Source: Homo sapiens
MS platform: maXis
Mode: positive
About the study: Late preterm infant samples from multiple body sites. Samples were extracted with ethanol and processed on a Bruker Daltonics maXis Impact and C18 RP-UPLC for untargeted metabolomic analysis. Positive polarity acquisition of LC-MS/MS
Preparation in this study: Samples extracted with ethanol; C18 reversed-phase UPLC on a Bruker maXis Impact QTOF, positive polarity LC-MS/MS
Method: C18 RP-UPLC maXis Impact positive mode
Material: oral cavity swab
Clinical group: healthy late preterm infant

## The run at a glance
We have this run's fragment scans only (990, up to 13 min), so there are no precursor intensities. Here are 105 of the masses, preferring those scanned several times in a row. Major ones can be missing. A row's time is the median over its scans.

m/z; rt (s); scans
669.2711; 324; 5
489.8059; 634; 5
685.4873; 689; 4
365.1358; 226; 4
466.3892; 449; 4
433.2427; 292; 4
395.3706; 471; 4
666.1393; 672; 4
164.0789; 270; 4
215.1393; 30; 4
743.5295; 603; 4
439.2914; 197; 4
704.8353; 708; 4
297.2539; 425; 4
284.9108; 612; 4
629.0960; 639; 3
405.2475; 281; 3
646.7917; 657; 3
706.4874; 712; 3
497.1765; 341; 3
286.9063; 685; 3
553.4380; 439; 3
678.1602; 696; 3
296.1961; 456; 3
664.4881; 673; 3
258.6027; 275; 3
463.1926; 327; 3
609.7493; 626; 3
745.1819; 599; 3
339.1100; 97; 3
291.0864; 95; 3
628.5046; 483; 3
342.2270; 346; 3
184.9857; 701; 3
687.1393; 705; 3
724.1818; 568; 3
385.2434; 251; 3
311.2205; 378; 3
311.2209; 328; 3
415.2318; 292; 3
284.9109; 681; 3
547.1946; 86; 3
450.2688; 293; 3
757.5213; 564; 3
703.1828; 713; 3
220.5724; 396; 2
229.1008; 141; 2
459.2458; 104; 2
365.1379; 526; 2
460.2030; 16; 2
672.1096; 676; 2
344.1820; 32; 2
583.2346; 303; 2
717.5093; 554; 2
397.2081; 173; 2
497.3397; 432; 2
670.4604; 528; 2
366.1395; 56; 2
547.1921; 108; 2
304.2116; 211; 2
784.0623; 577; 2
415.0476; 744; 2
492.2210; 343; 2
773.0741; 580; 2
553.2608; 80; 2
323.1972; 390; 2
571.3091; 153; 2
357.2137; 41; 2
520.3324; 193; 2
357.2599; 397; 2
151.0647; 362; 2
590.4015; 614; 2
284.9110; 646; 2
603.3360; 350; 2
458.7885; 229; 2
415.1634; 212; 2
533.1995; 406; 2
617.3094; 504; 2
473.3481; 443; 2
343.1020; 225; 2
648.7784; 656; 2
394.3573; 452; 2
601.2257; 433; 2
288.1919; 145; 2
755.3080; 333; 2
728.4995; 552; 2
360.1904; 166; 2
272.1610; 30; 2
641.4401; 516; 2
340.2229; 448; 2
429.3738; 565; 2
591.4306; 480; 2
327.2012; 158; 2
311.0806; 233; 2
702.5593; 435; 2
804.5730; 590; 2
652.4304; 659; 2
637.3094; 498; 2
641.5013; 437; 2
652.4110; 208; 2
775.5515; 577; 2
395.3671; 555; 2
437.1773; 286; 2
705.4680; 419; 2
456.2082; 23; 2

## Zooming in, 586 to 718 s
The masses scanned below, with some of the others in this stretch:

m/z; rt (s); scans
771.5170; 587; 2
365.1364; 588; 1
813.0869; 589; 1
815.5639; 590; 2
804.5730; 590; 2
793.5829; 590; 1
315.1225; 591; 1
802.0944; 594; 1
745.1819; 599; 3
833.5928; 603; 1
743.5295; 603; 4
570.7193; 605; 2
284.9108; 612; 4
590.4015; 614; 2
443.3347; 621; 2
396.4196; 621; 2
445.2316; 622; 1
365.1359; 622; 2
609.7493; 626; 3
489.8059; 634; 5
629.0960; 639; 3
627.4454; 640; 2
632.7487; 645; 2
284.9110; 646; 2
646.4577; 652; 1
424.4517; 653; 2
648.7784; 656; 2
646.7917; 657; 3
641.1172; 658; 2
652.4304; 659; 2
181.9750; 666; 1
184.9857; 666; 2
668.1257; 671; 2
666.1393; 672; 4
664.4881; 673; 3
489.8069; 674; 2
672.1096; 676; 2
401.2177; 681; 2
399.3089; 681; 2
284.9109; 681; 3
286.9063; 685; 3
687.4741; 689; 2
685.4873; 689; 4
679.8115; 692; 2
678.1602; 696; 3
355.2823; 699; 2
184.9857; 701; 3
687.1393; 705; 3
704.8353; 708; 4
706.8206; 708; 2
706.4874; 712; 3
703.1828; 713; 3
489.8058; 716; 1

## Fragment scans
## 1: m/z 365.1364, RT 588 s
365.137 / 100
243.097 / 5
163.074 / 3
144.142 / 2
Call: Best ion formula, uncertain: C20H22NaO5+. This scan alone may not settle the call.

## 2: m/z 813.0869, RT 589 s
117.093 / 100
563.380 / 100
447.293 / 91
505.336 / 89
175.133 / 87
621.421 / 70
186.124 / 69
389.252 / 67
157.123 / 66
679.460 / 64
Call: No confident match or formula.

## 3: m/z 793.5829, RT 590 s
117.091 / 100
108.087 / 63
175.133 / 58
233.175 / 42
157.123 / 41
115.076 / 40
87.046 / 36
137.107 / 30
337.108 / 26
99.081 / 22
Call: Small ions: 99.081 C6H11O+.

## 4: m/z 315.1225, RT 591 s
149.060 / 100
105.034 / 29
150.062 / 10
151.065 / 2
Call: [M+H]+ of C18H18O5; probably Diethylene glycol dibenzoate, O=C(OCCOCCOC(=O)c1ccccc1)c1ccccc1 or a near isomer.
Peak assignments: 105.034 C7H5O+; 149.060 C9H9O2+
Candidates for C18H18O5 [M+H]+, with the chance of each: 0.42 Diethylene glycol dibenzoate, O=C(OCCOCCOC(=O)c1ccccc1)c1ccccc1; 0.58 other

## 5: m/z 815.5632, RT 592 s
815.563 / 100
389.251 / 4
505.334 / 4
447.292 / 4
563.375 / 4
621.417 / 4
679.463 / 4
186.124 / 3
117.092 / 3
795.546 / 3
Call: Best ion formula, uncertain: C46H81NaO8P+. Another ion of the same compound would help confirm this.

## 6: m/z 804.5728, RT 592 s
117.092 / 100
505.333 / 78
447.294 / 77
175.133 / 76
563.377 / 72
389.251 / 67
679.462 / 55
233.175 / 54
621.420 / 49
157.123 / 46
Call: Small ions: 157.123 C9H17O2+.

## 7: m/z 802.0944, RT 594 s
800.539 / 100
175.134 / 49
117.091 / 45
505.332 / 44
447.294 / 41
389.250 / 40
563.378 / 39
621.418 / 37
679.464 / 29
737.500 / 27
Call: Unknown.

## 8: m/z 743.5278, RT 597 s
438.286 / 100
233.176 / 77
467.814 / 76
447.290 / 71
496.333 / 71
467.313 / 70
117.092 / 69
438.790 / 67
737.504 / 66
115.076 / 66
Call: Small ions: 117.092 C6H13O2+, 115.076 C6H11O2+.

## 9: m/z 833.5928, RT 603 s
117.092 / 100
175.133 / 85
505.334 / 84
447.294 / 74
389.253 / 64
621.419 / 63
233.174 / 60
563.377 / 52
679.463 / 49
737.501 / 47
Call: No confident match or formula.

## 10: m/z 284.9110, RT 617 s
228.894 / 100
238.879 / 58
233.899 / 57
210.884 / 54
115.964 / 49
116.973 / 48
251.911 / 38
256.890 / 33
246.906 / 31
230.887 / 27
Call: Likely inorganic or metal-containing ion.

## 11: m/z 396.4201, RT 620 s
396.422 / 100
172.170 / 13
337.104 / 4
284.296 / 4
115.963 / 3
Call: Best ion formula, uncertain: C26H54NO+.
Peak assignments: 172.170 C10H22NO+; 284.296 C18H38NO+; 396.422 C26H54NO+ (precursor)
Candidates for C26H53NO [M+H]+, with the chance of each: 0.15 N-hexadecyldecanamide, CCCCCCCCCCCCCCCCNC(=O)CCCCCCCCC; 0.85 other

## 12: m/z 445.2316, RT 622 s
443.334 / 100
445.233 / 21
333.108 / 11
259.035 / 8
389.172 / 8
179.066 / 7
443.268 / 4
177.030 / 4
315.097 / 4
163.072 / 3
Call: Best ion formula, uncertain: C20H39NaO7P+. Some main peaks are unassigned, so the spectrum may be mixed.

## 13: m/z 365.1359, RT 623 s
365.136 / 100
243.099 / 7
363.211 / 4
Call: Best ion formula, uncertain: C20H22NaO5+. This scan alone may not settle the call.
Peak assignments: 243.099 C13H16NaO3+; 365.136 C20H22NaO5+ (precursor)

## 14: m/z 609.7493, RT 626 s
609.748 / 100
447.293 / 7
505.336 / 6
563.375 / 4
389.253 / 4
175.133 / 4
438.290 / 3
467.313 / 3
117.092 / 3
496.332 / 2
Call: Small ions: 117.092 C6H13O2+.

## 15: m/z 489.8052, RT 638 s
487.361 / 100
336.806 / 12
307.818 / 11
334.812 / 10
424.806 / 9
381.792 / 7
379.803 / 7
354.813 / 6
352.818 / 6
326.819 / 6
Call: Likely inorganic or metal-containing ion.

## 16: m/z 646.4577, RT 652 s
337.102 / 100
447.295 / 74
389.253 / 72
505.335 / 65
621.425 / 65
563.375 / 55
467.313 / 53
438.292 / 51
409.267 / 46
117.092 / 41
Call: Small ions: 117.092 C6H13O2+.

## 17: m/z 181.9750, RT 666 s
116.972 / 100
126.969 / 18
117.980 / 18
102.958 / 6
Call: Likely inorganic or metal-containing ion.

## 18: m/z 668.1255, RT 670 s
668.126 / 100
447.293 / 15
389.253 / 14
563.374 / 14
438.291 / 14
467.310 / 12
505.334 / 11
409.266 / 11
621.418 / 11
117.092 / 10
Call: Small ions: 117.092 C6H13O2+.

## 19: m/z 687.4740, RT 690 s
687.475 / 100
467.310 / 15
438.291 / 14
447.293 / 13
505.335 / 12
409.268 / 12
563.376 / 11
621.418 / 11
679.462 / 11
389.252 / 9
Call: Unassigned.

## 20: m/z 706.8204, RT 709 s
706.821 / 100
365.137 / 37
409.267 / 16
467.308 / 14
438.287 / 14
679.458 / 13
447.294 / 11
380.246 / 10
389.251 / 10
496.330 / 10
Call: Not annotated.

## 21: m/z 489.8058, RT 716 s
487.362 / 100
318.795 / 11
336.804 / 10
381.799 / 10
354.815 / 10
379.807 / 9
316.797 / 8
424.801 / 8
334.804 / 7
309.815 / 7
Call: Likely inorganic or metal-containing ion.

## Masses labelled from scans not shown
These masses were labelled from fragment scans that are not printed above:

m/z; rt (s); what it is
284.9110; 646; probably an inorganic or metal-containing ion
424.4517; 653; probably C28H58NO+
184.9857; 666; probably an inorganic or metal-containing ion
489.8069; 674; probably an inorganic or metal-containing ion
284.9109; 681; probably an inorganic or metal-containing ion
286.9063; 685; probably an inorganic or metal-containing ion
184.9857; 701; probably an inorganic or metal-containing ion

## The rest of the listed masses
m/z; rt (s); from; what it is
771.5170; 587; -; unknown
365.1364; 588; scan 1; tentatively C20H22NaO5+
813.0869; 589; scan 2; unknown
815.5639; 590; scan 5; tentatively C46H81NaO8P+
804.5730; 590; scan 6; unknown
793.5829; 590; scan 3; unknown
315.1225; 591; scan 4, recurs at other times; likely Diethylene glycol dibenzoate or an isomer, C18H18O5 [M+H]+, usually a lab contaminant (perhaps background, or a peak's tail)
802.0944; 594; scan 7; unknown
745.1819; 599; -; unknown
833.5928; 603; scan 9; unknown
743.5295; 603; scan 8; unknown
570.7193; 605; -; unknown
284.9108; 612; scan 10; probably an inorganic or metal-containing ion
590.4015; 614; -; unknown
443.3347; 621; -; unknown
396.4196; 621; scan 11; tentatively C26H54NO+
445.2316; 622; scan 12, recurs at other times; tentatively C20H39NaO7P+ (the spectrum may be mixed) (perhaps background, or a peak's tail)
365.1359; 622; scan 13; tentatively C20H22NaO5+
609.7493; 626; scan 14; unknown
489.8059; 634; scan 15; probably an inorganic or metal-containing ion
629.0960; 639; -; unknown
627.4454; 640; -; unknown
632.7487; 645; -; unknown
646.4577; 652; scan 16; unknown
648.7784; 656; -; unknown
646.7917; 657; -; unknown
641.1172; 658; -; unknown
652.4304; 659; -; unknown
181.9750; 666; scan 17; probably an inorganic or metal-containing ion
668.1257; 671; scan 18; unknown
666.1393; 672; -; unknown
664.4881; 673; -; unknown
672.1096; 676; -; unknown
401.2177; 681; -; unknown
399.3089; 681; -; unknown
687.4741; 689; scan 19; unknown
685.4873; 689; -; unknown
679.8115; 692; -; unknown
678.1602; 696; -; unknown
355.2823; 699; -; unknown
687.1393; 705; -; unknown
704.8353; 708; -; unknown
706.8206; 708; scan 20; unknown
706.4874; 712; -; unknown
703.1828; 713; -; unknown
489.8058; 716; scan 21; probably an inorganic or metal-containing ion